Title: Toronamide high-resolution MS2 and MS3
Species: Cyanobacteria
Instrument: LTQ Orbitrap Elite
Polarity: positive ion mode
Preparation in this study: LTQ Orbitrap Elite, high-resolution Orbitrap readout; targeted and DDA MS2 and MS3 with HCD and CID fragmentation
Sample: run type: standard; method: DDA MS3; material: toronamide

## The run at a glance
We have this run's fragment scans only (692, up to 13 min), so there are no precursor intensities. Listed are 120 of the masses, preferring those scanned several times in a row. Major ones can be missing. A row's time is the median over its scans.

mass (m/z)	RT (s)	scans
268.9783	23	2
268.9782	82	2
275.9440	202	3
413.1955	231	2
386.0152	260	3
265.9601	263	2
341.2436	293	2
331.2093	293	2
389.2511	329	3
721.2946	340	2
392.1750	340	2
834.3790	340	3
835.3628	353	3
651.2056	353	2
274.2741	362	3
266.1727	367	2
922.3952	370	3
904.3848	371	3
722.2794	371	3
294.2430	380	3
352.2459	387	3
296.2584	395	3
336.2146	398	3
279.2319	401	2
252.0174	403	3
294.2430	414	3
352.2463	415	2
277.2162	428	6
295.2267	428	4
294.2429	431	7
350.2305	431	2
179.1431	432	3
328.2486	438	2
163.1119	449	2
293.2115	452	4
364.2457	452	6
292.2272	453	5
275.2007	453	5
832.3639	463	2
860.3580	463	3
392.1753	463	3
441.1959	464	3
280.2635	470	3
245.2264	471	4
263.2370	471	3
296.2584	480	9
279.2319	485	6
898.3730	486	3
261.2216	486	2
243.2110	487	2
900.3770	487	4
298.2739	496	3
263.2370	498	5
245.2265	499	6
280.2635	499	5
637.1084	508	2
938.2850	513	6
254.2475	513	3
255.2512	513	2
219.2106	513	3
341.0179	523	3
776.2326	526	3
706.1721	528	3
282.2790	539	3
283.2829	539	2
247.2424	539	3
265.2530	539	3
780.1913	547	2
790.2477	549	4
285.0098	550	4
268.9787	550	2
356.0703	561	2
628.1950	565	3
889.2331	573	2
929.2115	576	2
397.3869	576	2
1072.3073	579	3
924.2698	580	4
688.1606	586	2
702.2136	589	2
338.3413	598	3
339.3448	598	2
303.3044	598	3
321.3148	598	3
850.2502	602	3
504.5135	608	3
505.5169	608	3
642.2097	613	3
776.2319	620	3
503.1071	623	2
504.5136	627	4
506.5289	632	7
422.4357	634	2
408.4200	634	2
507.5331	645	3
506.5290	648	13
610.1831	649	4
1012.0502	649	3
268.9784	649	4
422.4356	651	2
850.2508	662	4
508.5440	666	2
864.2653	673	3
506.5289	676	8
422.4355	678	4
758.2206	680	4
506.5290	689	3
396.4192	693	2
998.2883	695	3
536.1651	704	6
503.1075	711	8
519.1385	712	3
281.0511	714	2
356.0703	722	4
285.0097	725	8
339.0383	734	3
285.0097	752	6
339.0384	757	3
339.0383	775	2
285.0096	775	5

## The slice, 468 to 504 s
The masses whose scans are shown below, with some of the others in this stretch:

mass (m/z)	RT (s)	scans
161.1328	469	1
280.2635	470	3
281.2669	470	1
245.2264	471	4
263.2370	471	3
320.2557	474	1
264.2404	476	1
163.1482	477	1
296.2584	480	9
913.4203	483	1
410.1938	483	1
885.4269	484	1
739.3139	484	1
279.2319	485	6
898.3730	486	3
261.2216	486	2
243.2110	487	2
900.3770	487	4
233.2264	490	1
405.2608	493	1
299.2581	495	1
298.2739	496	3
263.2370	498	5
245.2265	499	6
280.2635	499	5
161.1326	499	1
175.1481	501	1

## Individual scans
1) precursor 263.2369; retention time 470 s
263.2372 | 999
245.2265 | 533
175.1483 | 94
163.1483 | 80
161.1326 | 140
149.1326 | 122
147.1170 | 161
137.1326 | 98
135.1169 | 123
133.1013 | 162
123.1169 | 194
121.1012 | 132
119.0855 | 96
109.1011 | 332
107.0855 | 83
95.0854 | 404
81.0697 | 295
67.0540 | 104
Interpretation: The ion is C18H31O+. (p = 1.00).
Assigned peaks:
m/z 67.0540 C5H7+
m/z 81.0697 C6H9+
m/z 95.0854 C7H11+
m/z 107.0855 C8H11+
m/z 109.1011 C8H13+
m/z 119.0855 C9H11+
m/z 121.1012 C9H13+
m/z 123.1169 C9H15+
m/z 133.1013 C10H13+
m/z 135.1169 C10H15+
m/z 137.1326 C10H17+
m/z 147.1170 C11H15+
m/z 149.1326 C11H17+
m/z 161.1326 C12H17+
m/z 163.1483 C12H19+
m/z 175.1483 C13H19+ (loss of C5H12O)
m/z 245.2265 C18H29+ (loss of H2O)
m/z 263.2372 C18H31O+ precursor

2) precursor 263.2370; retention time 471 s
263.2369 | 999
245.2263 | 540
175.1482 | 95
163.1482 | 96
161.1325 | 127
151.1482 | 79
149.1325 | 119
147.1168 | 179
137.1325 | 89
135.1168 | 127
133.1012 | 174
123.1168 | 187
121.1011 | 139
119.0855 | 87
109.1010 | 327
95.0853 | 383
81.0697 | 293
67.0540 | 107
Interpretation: The ion is C18H31O+. (p = 1.00). Likely class: Fatty Acyls.
Assigned peaks:
m/z 67.0540 C5H7+
m/z 81.0697 C6H9+
m/z 95.0853 C7H11+
m/z 109.1010 C8H13+
m/z 119.0855 C9H11+
m/z 121.1011 C9H13+
m/z 123.1168 C9H15+
m/z 133.1012 C10H13+
m/z 135.1168 C10H15+
m/z 137.1325 C10H17+
m/z 147.1168 C11H15+
m/z 149.1325 C11H17+
m/z 151.1482 C11H19+
m/z 161.1325 C12H17+
m/z 163.1482 C12H19+
m/z 175.1482 C13H19+ (loss of C5H12O)
m/z 245.2263 C18H29+ (loss of H2O)
m/z 263.2369 C18H31O+ precursor

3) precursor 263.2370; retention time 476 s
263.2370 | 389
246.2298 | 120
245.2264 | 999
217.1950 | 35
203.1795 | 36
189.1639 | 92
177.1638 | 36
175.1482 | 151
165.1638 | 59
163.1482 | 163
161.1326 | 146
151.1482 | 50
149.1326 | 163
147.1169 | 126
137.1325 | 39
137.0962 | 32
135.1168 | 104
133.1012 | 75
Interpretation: The ion is C18H31O+. (p = 1.00).
Assigned peaks:
m/z 133.1012 C10H13+
m/z 135.1168 C10H15+
m/z 147.1169 C11H15+
m/z 149.1326 C11H17+
m/z 151.1482 C11H19+
m/z 161.1326 C12H17+
m/z 163.1482 C12H19+
m/z 165.1638 C12H21+ (loss of C6H10O)
m/z 175.1482 C13H19+ (loss of C5H12O)
m/z 189.1639 C14H21+ (loss of C4H10O)
m/z 245.2264 C18H29+ (loss of H2O)
m/z 263.2370 C18H31O+ precursor

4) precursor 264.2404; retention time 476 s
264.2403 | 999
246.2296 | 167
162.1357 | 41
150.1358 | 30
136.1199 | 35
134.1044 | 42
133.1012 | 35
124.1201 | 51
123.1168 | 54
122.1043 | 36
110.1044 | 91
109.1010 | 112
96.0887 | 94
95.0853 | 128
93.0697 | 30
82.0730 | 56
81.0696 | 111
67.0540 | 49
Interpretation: The ion is C18H31O+. The selected precursor is its M+1 isotope peak.

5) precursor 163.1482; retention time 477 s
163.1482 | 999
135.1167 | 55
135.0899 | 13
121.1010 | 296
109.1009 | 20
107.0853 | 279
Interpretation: The ion is C12H19+. (p = 0.99).
Assigned peaks:
m/z 107.0853 C8H11+ (loss of C4H8)
m/z 109.1009 C8H13+ (loss of C4H6)
m/z 121.1010 C9H13+ (loss of C3H6)
m/z 135.1167 C10H15+ (loss of C2H4)
m/z 163.1482 C12H19+ precursor

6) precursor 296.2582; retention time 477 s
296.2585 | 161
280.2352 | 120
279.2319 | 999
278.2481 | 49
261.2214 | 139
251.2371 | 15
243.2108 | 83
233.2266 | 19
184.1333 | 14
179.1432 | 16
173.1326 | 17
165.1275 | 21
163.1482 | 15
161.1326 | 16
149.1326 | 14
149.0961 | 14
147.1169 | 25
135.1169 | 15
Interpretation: The ion is C18H34NO2+. (p = 0.99).
Assigned peaks:
m/z 243.2108 C18H27+ (loss of 2 H2O + NH3)
m/z 261.2214 C18H29O+ (loss of H2O + NH3)
m/z 278.2481 C18H32NO+ (loss of H2O)
m/z 279.2319 C18H31O2+ (loss of NH3)
m/z 296.2585 C18H34NO2+ precursor

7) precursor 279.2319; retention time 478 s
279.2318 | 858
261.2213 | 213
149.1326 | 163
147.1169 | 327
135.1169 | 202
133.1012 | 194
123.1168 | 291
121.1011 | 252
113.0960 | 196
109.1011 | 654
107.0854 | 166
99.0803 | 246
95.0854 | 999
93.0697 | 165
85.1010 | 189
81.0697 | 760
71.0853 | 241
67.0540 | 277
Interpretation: The ion is C18H31O2+. (p = 1.00).
Assigned peaks:
m/z 67.0540 C5H7+
m/z 71.0853 C5H11+
m/z 81.0697 C6H9+
m/z 85.1010 C6H13+
m/z 93.0697 C7H9+
m/z 95.0854 C7H11+
m/z 99.0803 C6H11O+
m/z 107.0854 C8H11+
m/z 109.1011 C8H13+
m/z 113.0960 C7H13O+
m/z 121.1011 C9H13+
m/z 123.1168 C9H15+
m/z 133.1012 C10H13+
m/z 135.1169 C10H15+
m/z 147.1169 C11H15+
m/z 149.1326 C11H17+
m/z 261.2213 C18H29O+ (loss of H2O)
m/z 279.2318 C18H31O2+ precursor

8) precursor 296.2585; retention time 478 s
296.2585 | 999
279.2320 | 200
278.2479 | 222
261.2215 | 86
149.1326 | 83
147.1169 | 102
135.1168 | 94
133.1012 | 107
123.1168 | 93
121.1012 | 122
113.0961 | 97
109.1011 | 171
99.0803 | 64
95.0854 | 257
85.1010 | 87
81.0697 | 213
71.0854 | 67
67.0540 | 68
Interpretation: The ion is C18H34NO2+. (p = 0.99).
Assigned peaks:
m/z 67.0540 C5H7+
m/z 71.0854 C5H11+
m/z 81.0697 C6H9+
m/z 85.1010 C6H13+
m/z 95.0854 C7H11+
m/z 99.0803 C6H11O+
m/z 109.1011 C8H13+
m/z 113.0961 C7H13O+
m/z 121.1012 C9H13+
m/z 123.1168 C9H15+
m/z 133.1012 C10H13+
m/z 135.1168 C10H15+
m/z 147.1169 C11H15+
m/z 149.1326 C11H17+
m/z 261.2215 C18H29O+ (loss of H2O + NH3)
m/z 278.2479 C18H32NO+ (loss of H2O)
m/z 279.2320 C18H31O2+ (loss of NH3)
m/z 296.2585 C18H34NO2+ precursor

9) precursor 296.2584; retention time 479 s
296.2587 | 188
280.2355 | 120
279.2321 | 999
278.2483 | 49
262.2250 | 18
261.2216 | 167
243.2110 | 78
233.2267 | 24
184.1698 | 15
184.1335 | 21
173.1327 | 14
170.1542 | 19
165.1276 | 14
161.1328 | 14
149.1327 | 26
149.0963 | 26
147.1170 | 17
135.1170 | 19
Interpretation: The ion is C18H34NO2+. (p = 0.99).
Assigned peaks:
m/z 243.2110 C18H27+ (loss of 2 H2O + NH3)
m/z 261.2216 C18H29O+ (loss of H2O + NH3)
m/z 278.2483 C18H32NO+ (loss of H2O)
m/z 279.2321 C18H31O2+ (loss of NH3)
m/z 296.2587 C18H34NO2+ precursor

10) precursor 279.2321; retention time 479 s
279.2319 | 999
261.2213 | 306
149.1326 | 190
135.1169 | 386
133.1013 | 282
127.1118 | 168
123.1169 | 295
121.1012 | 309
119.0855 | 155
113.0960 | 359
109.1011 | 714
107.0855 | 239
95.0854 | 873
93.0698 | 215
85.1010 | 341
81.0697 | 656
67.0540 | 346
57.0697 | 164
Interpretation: The ion is C18H31O2+. (p = 1.00).
Assigned peaks:
m/z 57.0697 C4H9+
m/z 67.0540 C5H7+
m/z 81.0697 C6H9+
m/z 85.1010 C6H13+
m/z 93.0698 C7H9+
m/z 95.0854 C7H11+
m/z 107.0855 C8H11+
m/z 109.1011 C8H13+
m/z 113.0960 C7H13O+
m/z 119.0855 C9H11+
m/z 121.1012 C9H13+
m/z 123.1169 C9H15+
m/z 127.1118 C8H15O+
m/z 133.1013 C10H13+
m/z 135.1169 C10H15+
m/z 149.1326 C11H17+
m/z 261.2213 C18H29O+ (loss of H2O)
m/z 279.2319 C18H31O2+ precursor

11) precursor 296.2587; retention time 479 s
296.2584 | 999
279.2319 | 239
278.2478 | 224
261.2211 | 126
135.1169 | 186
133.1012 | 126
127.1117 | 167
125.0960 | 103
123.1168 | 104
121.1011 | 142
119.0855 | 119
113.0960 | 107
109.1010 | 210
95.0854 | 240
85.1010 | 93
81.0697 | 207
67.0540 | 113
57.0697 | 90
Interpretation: The ion is C18H34NO2+. (p = 0.99).
Assigned peaks:
m/z 57.0697 C4H9+
m/z 67.0540 C5H7+
m/z 81.0697 C6H9+
m/z 85.1010 C6H13+
m/z 95.0854 C7H11+
m/z 109.1010 C8H13+
m/z 113.0960 C7H13O+
m/z 119.0855 C9H11+
m/z 121.1011 C9H13+
m/z 123.1168 C9H15+
m/z 125.0960 C8H13O+
m/z 127.1117 C8H15O+
m/z 133.1012 C10H13+
m/z 135.1169 C10H15+
m/z 261.2211 C18H29O+ (loss of H2O + NH3)
m/z 278.2478 C18H32NO+ (loss of H2O)
m/z 279.2319 C18H31O2+ (loss of NH3)
m/z 296.2584 C18H34NO2+ precursor

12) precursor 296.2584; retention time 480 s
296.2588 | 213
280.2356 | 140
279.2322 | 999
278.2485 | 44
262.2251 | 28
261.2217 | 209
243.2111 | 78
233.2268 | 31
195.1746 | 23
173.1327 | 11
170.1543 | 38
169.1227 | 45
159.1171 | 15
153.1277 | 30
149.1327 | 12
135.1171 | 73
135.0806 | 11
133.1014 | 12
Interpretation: The ion is C18H34NO2+. (p = 0.99).
Assigned peaks:
m/z 135.1171 C10H15+
m/z 169.1227 C10H17O2+
m/z 243.2111 C18H27+ (loss of 2 H2O + NH3)
m/z 261.2217 C18H29O+ (loss of H2O + NH3)
m/z 278.2485 C18H32NO+ (loss of H2O)
m/z 279.2322 C18H31O2+ (loss of NH3)
m/z 296.2588 C18H34NO2+ precursor

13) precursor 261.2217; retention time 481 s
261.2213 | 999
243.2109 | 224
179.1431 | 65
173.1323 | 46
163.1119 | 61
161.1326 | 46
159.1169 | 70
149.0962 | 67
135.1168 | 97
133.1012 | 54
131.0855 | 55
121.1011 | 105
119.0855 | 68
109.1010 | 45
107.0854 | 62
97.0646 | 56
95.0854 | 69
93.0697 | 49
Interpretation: The ion is C18H29O+. (p = 1.00). Likely class: Fatty Acyls.
Assigned peaks:
m/z 93.0697 C7H9+
m/z 95.0854 C7H11+
m/z 97.0646 C6H9O+
m/z 107.0854 C8H11+
m/z 109.1010 C8H13+
m/z 119.0855 C9H11+
m/z 121.1011 C9H13+
m/z 131.0855 C10H11+
m/z 133.1012 C10H13+
m/z 135.1168 C10H15+
m/z 149.0962 C10H13O+
m/z 159.1169 C12H15+
m/z 161.1326 C12H17+
m/z 163.1119 C11H15O+ (loss of C7H14)
m/z 173.1323 C13H17+ (loss of C5H12O)
m/z 179.1431 C12H19O+ (loss of C6H10)
m/z 243.2109 C18H27+ (loss of H2O)
m/z 261.2213 C18H29O+ precursor

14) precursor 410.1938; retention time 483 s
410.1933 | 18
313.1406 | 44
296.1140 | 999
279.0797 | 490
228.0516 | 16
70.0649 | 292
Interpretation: Best ion formula, uncertain: C20H24N7O3+. (p = 0.64).
Assigned peaks:
m/z 70.0649 C4H8N+
m/z 296.1140 C15H14N5O2+
m/z 313.1406 C15H17N6O2+ (loss of C5H7NO)
m/z 410.1933 C20H24N7O3+ precursor
Ranked candidates for C20H23N7O3 [M+H]+:
CNc1cc(Nc2ccccc2OC)nc2c(C(=O)NC3CCN(C)C3=O)cnn12 0.33
something else 0.67

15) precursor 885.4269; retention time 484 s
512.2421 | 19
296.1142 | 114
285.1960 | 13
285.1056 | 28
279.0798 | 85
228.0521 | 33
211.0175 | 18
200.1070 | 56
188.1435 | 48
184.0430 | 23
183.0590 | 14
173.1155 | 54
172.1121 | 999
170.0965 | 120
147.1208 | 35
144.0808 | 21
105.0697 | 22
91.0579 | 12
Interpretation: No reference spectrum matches. No formula scored well. Fragments with one fitting formula: 172.1121 C12H14N+, 170.0965 C12H12N+.

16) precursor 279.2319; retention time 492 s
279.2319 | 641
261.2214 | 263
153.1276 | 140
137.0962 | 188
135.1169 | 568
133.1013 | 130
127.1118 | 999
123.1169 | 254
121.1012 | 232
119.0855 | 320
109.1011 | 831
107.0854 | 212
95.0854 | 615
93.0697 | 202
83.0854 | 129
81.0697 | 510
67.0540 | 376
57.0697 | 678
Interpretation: The ion is C18H31O2+. (p = 1.00).
Assigned peaks:
m/z 57.0697 C4H9+
m/z 67.0540 C5H7+
m/z 81.0697 C6H9+
m/z 83.0854 C6H11+
m/z 93.0697 C7H9+
m/z 95.0854 C7H11+
m/z 107.0854 C8H11+
m/z 109.1011 C8H13+
m/z 119.0855 C9H11+
m/z 121.1012 C9H13+
m/z 123.1169 C9H15+
m/z 127.1118 C8H15O+
m/z 133.1013 C10H13+
m/z 135.1169 C10H15+
m/z 137.0962 C9H13O+
m/z 153.1276 C10H17O+
m/z 261.2214 C18H29O+ (loss of H2O)
m/z 279.2319 C18H31O2+ precursor

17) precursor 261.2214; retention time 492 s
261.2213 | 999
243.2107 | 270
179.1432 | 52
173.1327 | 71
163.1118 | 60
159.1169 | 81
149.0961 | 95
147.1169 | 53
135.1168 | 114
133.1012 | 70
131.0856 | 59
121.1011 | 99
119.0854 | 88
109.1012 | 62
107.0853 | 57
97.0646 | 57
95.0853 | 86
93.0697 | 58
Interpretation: The ion is C18H29O+. (p = 1.00).
Assigned peaks:
m/z 93.0697 C7H9+
m/z 95.0853 C7H11+
m/z 97.0646 C6H9O+
m/z 107.0853 C8H11+
m/z 109.1012 C8H13+
m/z 119.0854 C9H11+
m/z 121.1011 C9H13+
m/z 131.0856 C10H11+
m/z 133.1012 C10H13+
m/z 135.1168 C10H15+
m/z 147.1169 C11H15+
m/z 149.0961 C10H13O+
m/z 159.1169 C12H15+
m/z 163.1118 C11H15O+ (loss of C7H14)
m/z 173.1327 C13H17+ (loss of C5H12O)
m/z 179.1432 C12H19O+ (loss of C6H10)
m/z 243.2107 C18H27+ (loss of H2O)
m/z 261.2213 C18H29O+ precursor

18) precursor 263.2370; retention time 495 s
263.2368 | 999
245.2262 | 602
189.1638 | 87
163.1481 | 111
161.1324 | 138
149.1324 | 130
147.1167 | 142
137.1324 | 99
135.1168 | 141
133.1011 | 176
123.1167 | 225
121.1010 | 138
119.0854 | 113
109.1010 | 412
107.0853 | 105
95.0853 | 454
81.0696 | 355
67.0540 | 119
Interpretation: The ion is C18H31O+. (p = 1.00). Likely class: Fatty Acyls.
Assigned peaks:
m/z 67.0540 C5H7+
m/z 81.0696 C6H9+
m/z 95.0853 C7H11+
m/z 107.0853 C8H11+
m/z 109.1010 C8H13+
m/z 119.0854 C9H11+
m/z 121.1010 C9H13+
m/z 123.1167 C9H15+
m/z 133.1011 C10H13+
m/z 135.1168 C10H15+
m/z 137.1324 C10H17+
m/z 147.1167 C11H15+
m/z 149.1324 C11H17+
m/z 161.1324 C12H17+
m/z 163.1481 C12H19+
m/z 189.1638 C14H21+ (loss of C4H10O)
m/z 245.2262 C18H29+ (loss of H2O)
m/z 263.2368 C18H31O+ precursor

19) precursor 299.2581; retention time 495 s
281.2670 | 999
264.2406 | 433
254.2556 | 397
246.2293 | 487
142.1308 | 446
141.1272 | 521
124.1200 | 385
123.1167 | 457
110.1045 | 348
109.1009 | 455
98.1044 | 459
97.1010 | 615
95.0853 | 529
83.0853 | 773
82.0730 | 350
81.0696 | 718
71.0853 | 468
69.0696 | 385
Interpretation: The ion is C18H35O3+.

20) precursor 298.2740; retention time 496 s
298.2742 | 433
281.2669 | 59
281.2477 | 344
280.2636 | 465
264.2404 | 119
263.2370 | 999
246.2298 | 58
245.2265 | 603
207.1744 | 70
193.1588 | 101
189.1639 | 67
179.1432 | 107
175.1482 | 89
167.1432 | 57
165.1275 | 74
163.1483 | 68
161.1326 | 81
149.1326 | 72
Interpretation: The ion is C18H36NO2+. (p = 1.00). Likely class: Fatty Acyls.
Assigned peaks:
m/z 149.1326 C11H17+
m/z 161.1326 C12H17+
m/z 163.1483 C12H19+
m/z 167.1432 C11H19O+
m/z 245.2265 C18H29+ (loss of 2 H2O + NH3)
m/z 263.2370 C18H31O+ (loss of H2O + NH3)
m/z 280.2636 C18H34NO+ (loss of H2O)
m/z 281.2477 C18H33O2+ (loss of NH3)
m/z 298.2742 C18H36NO2+ precursor
Ranked candidates for C18H35NO2 [M+H]+:
CCCCCCCCCC(=O)CCCCCCCC(N)=O (in silico) 0.13
10-oxooctadecanamide, CCCCCCCCC(=O)CCCCCCCCC(N)=O 0.03
something else 0.84

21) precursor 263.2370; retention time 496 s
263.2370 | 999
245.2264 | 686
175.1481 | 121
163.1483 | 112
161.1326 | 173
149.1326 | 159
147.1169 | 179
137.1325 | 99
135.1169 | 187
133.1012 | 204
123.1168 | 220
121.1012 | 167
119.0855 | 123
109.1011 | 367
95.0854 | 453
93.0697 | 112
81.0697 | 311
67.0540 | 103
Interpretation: The ion is C18H31O+. (p = 1.00). Likely class: Fatty Acyls.
Assigned peaks:
m/z 67.0540 C5H7+
m/z 81.0697 C6H9+
m/z 93.0697 C7H9+
m/z 95.0854 C7H11+
m/z 109.1011 C8H13+
m/z 119.0855 C9H11+
m/z 121.1012 C9H13+
m/z 123.1168 C9H15+
m/z 133.1012 C10H13+
m/z 135.1169 C10H15+
m/z 137.1325 C10H17+
m/z 147.1169 C11H15+
m/z 149.1326 C11H17+
m/z 161.1326 C12H17+
m/z 163.1483 C12H19+
m/z 175.1481 C13H19+ (loss of C5H12O)
m/z 245.2264 C18H29+ (loss of H2O)
m/z 263.2370 C18H31O+ precursor

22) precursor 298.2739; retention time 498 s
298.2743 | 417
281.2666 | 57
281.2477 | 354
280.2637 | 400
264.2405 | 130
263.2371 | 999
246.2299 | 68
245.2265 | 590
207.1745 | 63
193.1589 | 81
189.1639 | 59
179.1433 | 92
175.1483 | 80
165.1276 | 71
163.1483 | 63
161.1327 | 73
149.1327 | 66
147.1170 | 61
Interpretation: The ion is C18H36NO2+. (p = 1.00). Likely class: Fatty Acyls.
Assigned peaks:
m/z 147.1170 C11H15+
m/z 149.1327 C11H17+
m/z 161.1327 C12H17+
m/z 163.1483 C12H19+
m/z 245.2265 C18H29+ (loss of 2 H2O + NH3)
m/z 263.2371 C18H31O+ (loss of H2O + NH3)
m/z 280.2637 C18H34NO+ (loss of H2O)
m/z 281.2477 C18H33O2+ (loss of NH3)
m/z 298.2743 C18H36NO2+ precursor
Ranked candidates for C18H35NO2 [M+H]+:
CCCCCCCCCC(=O)CCCCCCCC(N)=O (in silico) 0.13
10-oxooctadecanamide, CCCCCCCCC(=O)CCCCCCCCC(N)=O 0.03
something else 0.84

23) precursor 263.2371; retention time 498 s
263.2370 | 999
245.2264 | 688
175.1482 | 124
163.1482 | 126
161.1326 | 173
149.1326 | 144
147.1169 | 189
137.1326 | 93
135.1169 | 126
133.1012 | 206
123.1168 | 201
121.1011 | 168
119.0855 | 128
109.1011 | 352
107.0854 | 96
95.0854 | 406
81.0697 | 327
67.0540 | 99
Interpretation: The ion is C18H31O+. (p = 1.00). Likely class: Fatty Acyls.
Assigned peaks:
m/z 67.0540 C5H7+
m/z 81.0697 C6H9+
m/z 95.0854 C7H11+
m/z 107.0854 C8H11+
m/z 109.1011 C8H13+
m/z 119.0855 C9H11+
m/z 121.1011 C9H13+
m/z 123.1168 C9H15+
m/z 133.1012 C10H13+
m/z 135.1169 C10H15+
m/z 137.1326 C10H17+
m/z 147.1169 C11H15+
m/z 149.1326 C11H17+
m/z 161.1326 C12H17+
m/z 163.1482 C12H19+
m/z 175.1482 C13H19+ (loss of C5H12O)
m/z 245.2264 C18H29+ (loss of H2O)
m/z 263.2370 C18H31O+ precursor

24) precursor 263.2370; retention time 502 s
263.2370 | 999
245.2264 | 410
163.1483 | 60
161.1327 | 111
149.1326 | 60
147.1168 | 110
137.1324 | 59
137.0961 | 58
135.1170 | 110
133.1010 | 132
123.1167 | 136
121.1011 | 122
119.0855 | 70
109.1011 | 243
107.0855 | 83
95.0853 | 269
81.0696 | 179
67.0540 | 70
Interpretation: The ion is C18H31O+. (p = 1.00). Likely class: Fatty Acyls.
Assigned peaks:
m/z 67.0540 C5H7+
m/z 81.0696 C6H9+
m/z 95.0853 C7H11+
m/z 107.0855 C8H11+
m/z 109.1011 C8H13+
m/z 119.0855 C9H11+
m/z 121.1011 C9H13+
m/z 123.1167 C9H15+
m/z 133.1010 C10H13+
m/z 135.1170 C10H15+
m/z 137.0961 C9H13O+
m/z 137.1324 C10H17+
m/z 147.1168 C11H15+
m/z 149.1326 C11H17+
m/z 161.1327 C12H17+
m/z 163.1483 C12H19+
m/z 245.2264 C18H29+ (loss of H2O)
m/z 263.2370 C18H31O+ precursor

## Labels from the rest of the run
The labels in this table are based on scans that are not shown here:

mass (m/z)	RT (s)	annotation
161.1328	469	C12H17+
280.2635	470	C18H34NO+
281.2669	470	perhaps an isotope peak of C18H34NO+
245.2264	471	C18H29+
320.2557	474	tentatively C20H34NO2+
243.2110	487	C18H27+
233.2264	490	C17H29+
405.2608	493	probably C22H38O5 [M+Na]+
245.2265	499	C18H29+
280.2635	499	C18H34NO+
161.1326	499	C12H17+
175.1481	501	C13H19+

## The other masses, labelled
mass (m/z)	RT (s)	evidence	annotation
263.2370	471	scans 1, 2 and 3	C18H31O+
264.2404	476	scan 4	perhaps an isotope peak of C18H31O+
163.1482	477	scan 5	C12H19+
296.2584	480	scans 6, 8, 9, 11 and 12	C18H34NO2+
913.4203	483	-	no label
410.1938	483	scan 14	tentatively C20H24N7O3+
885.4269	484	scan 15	no label
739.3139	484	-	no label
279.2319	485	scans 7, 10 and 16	C18H31O2+
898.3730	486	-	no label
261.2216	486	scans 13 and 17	C18H29O+
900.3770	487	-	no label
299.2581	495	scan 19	probably C18H35O3+
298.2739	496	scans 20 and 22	C18H36NO2+
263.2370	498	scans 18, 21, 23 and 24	C18H31O+